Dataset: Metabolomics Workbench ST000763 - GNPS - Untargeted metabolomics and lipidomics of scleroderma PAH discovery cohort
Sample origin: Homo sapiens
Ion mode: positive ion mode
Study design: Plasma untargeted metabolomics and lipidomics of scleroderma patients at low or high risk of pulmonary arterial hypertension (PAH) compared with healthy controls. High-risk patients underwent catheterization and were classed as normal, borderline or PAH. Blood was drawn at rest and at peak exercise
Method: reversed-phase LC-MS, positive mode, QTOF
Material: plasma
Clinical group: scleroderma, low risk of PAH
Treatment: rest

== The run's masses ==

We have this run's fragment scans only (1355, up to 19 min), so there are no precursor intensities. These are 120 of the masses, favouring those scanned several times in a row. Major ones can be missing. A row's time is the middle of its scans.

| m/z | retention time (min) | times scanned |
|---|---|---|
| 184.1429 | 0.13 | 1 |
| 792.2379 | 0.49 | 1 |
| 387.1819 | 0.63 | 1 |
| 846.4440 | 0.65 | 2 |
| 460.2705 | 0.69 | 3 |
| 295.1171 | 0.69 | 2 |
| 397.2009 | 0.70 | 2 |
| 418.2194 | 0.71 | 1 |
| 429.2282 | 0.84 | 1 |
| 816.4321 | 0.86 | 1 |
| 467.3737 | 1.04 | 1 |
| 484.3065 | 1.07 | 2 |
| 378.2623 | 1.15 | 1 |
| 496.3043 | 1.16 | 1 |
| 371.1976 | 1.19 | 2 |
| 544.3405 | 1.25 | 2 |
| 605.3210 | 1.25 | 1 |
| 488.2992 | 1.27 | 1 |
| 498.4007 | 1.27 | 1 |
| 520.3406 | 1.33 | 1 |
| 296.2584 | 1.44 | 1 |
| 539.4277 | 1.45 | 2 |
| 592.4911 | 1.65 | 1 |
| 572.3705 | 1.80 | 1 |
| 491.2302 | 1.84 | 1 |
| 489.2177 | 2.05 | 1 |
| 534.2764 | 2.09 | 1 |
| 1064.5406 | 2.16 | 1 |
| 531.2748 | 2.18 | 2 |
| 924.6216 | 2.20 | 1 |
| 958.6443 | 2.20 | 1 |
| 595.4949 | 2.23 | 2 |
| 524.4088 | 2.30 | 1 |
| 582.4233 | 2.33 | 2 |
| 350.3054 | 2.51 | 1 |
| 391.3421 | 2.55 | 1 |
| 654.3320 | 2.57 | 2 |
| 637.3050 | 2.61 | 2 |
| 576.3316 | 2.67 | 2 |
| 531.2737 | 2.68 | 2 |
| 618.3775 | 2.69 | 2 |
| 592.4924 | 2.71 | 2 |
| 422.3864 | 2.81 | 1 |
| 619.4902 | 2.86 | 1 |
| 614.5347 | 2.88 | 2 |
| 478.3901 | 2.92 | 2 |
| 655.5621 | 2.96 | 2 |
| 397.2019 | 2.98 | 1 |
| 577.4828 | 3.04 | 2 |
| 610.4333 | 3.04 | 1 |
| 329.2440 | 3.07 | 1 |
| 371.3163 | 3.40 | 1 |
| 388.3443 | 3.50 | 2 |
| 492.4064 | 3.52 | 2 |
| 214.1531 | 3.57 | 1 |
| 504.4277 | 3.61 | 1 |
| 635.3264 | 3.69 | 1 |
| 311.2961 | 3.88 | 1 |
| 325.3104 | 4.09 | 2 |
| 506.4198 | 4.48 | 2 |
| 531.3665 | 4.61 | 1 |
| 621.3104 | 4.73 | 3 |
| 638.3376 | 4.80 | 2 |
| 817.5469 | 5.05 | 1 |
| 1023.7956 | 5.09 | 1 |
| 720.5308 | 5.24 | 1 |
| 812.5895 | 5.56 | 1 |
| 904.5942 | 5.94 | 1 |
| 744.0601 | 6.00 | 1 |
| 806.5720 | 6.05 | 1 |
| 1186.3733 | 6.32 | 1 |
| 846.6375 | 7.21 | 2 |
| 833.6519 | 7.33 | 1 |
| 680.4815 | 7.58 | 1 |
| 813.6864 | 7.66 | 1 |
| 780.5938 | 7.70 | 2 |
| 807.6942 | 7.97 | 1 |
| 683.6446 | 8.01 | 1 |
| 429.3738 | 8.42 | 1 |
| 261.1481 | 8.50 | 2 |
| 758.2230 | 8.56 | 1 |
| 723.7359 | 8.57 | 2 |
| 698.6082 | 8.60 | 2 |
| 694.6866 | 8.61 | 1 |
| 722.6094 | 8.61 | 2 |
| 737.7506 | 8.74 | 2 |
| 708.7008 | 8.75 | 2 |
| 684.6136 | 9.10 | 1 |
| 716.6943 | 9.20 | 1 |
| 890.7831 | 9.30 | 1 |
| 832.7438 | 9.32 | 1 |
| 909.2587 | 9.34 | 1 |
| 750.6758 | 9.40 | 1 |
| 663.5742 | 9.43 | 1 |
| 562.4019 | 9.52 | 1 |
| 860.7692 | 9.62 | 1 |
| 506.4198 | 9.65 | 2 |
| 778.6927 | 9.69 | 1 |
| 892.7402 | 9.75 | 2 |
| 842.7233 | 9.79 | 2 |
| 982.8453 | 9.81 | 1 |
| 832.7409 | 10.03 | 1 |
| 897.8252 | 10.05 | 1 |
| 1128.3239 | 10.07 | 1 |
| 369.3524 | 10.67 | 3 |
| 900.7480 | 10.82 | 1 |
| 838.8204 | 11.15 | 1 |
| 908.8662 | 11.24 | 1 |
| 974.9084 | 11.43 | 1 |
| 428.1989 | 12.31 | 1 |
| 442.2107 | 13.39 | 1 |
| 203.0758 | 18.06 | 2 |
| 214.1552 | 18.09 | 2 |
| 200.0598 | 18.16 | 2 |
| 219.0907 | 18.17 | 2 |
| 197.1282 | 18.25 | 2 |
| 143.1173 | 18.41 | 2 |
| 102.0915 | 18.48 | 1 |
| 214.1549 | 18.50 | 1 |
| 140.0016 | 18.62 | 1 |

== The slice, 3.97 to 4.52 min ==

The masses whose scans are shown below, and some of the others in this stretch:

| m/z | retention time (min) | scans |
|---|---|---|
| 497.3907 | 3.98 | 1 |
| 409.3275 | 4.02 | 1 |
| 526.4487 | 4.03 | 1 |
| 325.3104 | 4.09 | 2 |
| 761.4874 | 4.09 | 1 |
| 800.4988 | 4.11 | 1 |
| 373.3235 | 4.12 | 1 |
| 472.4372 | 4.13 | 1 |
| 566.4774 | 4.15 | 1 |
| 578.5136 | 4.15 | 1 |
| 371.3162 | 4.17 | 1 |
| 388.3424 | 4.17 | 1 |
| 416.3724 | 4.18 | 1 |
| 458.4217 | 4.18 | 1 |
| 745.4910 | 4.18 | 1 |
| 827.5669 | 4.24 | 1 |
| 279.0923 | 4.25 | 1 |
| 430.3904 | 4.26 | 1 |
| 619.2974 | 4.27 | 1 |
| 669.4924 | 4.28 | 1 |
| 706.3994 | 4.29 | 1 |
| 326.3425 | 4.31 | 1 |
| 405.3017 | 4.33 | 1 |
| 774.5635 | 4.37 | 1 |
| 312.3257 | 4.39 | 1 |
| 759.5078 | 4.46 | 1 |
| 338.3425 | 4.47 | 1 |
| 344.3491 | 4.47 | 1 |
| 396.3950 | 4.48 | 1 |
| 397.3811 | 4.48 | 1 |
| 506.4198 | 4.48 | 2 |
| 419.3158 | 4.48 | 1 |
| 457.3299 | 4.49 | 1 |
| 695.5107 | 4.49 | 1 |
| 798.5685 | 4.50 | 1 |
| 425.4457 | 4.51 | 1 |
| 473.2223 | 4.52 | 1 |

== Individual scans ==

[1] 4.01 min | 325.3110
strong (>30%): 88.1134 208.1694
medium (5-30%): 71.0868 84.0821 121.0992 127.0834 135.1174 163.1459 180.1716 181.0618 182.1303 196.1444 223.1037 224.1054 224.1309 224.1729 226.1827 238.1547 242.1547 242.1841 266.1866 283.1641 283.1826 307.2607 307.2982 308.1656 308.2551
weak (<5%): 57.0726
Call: Best ion formula, uncertain: C21H41O2+. A better scan would help confirm this.

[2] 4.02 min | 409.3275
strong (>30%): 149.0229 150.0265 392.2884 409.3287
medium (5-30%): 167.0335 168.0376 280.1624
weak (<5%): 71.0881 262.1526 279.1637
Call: Best ion formula, uncertain: C23H46NaO4+. This ion alone may not settle the call.

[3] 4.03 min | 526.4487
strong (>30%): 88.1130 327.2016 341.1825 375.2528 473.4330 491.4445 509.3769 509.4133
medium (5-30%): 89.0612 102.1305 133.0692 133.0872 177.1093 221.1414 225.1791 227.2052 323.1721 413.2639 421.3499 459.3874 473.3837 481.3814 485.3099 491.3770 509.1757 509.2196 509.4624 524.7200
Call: By mass alone: 88.1130 C5H14N+. No formula scored well. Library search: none.

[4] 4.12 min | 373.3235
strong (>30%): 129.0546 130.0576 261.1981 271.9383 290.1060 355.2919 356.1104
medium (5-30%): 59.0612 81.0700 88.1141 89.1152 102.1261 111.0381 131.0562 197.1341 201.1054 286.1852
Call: By mass alone: 81.0700 C6H9+, 59.0612 C2H7N2+. No formula scored well. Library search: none.

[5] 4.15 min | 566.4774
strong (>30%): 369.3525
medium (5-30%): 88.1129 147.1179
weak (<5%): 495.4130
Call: By mass alone: 147.1179 C11H15+, 88.1129 C5H14N+. No formula scored well. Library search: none.

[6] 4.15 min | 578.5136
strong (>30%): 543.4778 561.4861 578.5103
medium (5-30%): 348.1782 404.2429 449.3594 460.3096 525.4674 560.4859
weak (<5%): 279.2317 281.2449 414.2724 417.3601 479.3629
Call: C36H68NO4+; most likely C36H64O4 as [M+NH4]+. No structure assigned. Class: Fatty Acyls.
Peak formulas, by exact mass: 578.5103 = C36H68NO4+ (precursor); 561.4861 = C36H65O4+ loss of NH3; 543.4778 = C36H63O3+ loss of H2O + NH3; 525.4674 = C36H61O2+ loss of 2 H2O + NH3; 279.2317 = C18H31O2+

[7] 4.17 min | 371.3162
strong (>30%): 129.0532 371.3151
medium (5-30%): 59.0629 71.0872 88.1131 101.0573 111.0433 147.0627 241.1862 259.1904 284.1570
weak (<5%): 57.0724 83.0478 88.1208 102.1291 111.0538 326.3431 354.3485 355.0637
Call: Composition C22H43O4+; not identified further. A better scan would help confirm this.

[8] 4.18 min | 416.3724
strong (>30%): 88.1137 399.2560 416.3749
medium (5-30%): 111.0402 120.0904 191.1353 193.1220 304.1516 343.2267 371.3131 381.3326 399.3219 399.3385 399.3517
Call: Best ion formula, uncertain: C24H50NO4+. A better scan would help confirm this.

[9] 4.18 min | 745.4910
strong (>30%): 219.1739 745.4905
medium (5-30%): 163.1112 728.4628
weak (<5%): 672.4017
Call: [M+NH4]+ of C44H61N3O6; best candidate, uncertain: CC(C)(C)c1cc(Cn2c(=O)n(Cc3cc(C(C)(C)C)c(O)c(C(C)(C)C)c3)c(=O)n(Cc3cc(C(C)(C)C)c(O)c(C(C)(C)C)c3)c2=O)ccc1O. Class: Benzene and substituted derivatives.
Peak formulas, by exact mass: 745.4905 = C44H65N4O6+ (precursor); 728.4628 = C44H62N3O6+ loss of NH3; 219.1739 = C15H23O+; 163.1112 = C11H15O+
Ranked candidates for C44H61N3O6 [M+NH4]+: CC(C)(C)c1cc(Cn2c(=O)n(Cc3cc(C(C)(C)C)c(O)c(C(C)(C)C)c3)c(=O)n(Cc3cc(C(C)(C)C)c(O)c(C(C)(C)C)c3)c2=O)ccc1O, p=0.67; other, p=0.33

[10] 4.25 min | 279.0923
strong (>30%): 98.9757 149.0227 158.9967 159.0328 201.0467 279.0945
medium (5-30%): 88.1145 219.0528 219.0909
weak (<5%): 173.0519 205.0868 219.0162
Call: Reads as metal adduct ion.

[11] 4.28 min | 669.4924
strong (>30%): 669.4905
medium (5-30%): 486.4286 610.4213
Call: C35H71N2NaO6P+; most likely C35H71N2O6P as [M+Na]+. No structure assigned.
Peak formulas, by exact mass: 669.4905 = C35H71N2NaO6P+ (precursor); 610.4213 = C32H62NNaO6P+ loss of C3H9N

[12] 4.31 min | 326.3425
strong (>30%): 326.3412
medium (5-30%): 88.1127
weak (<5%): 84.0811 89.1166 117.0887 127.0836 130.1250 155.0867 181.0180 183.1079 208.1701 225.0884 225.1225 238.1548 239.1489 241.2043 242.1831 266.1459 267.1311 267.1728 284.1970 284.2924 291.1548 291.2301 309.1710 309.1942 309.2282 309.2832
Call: C21H44NO+; most likely C21H43NO as [M+H]+. No structure assigned.
Peak formulas, by exact mass: 326.3412 = C21H44NO+ (precursor); 88.1127 = C5H14N+; 84.0811 = C5H10N+

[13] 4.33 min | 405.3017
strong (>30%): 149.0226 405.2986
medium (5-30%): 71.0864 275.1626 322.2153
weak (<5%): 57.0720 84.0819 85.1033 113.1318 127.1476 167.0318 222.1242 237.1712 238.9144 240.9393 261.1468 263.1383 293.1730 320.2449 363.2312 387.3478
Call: Tentatively 2-O-(6-methylheptyl) 1-O-nonyl benzene-1,2-dicarboxylate, CCCCCCCCCOC(=O)c1ccccc1C(=O)OCCCCCC(C)C or a related isomer (C25H40O4, [M+H]+). Class: Benzene and substituted derivatives.
Peak formulas, by exact mass: 405.2986 = C25H41O4+ (precursor); 322.2153 = C19H30O4+•; 293.1730 = C17H25O4+; 275.1626 = C17H23O3+; 149.0226 = C8H5O3+; 127.1476 = C9H19+; 113.1318 = C8H17+; 71.0864 = C5H11+

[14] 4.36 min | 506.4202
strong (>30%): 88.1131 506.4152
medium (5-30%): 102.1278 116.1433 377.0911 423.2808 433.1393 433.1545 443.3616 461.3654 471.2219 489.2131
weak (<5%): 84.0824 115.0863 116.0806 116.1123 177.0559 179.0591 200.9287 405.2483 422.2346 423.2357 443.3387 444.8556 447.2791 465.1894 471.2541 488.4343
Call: By mass alone: 116.1433 C7H18N+, 115.0863 C5H11N2O+, 102.1278 C6H16N+, 88.1131 C5H14N+. Formula candidates: C31H56NO4+, score 0.17. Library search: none.

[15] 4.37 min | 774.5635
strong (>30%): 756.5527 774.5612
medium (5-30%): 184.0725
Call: Tentatively the lipid PC 34:2;O (C42H80NO9P, [M+H]+). A better scan would help confirm this.
Peak formulas, by exact mass: 774.5612 = C42H81NO9P+ (precursor); 756.5527 = C42H79NO8P+ loss of H2O; 184.0725 = C5H15NO4P+

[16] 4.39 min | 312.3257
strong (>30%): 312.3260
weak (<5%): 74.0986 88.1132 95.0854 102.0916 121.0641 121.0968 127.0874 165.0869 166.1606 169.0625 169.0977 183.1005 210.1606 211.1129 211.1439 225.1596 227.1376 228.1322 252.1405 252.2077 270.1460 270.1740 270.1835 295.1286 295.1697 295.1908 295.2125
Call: By mass alone: 95.0854 C7H11+, 88.1132 C5H14N+. No formula scored well. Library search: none.

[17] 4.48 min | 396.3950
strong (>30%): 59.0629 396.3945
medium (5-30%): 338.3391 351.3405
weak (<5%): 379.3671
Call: Best ion formula, uncertain: C24H50N3O+. This ion alone may not settle the call.

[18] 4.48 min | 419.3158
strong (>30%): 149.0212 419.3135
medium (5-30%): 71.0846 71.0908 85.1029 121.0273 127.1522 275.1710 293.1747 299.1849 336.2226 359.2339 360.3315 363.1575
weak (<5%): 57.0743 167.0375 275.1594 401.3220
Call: Composition C26H43O4+; not identified further. A better scan would help confirm this.

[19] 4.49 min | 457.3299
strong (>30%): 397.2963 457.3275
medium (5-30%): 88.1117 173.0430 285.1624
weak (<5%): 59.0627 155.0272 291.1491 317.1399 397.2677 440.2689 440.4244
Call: Best ion formula, uncertain: C27H46NaO4+. This ion alone may not settle the call.

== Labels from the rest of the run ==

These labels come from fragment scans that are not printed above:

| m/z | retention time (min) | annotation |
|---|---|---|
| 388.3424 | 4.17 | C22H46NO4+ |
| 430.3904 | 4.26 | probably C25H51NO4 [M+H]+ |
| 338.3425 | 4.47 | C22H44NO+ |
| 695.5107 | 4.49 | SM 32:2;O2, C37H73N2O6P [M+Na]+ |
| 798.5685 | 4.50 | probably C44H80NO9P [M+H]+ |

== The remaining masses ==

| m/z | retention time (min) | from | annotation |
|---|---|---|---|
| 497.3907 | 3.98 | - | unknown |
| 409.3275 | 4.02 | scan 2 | tentatively C23H46NaO4+ |
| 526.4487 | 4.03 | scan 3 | unknown |
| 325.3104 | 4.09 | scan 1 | tentatively C21H41O2+ |
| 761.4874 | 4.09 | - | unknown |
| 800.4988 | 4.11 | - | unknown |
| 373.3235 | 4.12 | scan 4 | unknown |
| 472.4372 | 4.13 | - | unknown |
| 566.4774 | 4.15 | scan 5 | unknown |
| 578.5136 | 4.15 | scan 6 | probably C36H64O4 [M+NH4]+ |
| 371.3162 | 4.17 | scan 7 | probably C22H43O4+ |
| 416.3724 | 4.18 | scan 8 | tentatively C24H50NO4+ |
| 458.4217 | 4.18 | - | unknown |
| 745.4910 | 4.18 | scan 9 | tentatively CC(C)(C)c1cc(Cn2c(=O)n(Cc3cc(C(C)(C)C)c(O)c(C(C)(C)C)c3)c(=O)n(Cc3cc(C(C)(C)C)c(O)c(C(C)(C)C)c3)c2=O)ccc1O, C44H61N3O6 [M+NH4]+, usually a lab contaminant |
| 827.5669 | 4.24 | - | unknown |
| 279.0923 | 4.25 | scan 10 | probably a metal adduct ion |
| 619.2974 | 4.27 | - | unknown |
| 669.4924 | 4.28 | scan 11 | probably C35H71N2O6P [M+Na]+ |
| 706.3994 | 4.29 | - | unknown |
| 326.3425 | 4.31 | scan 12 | probably C21H43NO [M+H]+ |
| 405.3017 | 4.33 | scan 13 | tentatively 2-O-(6-methylheptyl) 1-O-nonyl benzene-1,2-dicarboxylate or an isomer, C25H40O4 [M+H]+, usually a lab contaminant |
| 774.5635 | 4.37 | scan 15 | tentatively PC 34:2;O, C42H80NO9P [M+H]+ |
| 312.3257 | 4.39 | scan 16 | unknown |
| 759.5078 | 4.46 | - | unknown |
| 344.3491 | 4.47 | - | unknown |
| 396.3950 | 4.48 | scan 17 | tentatively C24H50N3O+ |
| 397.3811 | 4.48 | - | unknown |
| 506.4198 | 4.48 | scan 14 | unknown |
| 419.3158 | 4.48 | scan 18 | probably C26H43O4+ |
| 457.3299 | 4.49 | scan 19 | tentatively C27H46NaO4+ |
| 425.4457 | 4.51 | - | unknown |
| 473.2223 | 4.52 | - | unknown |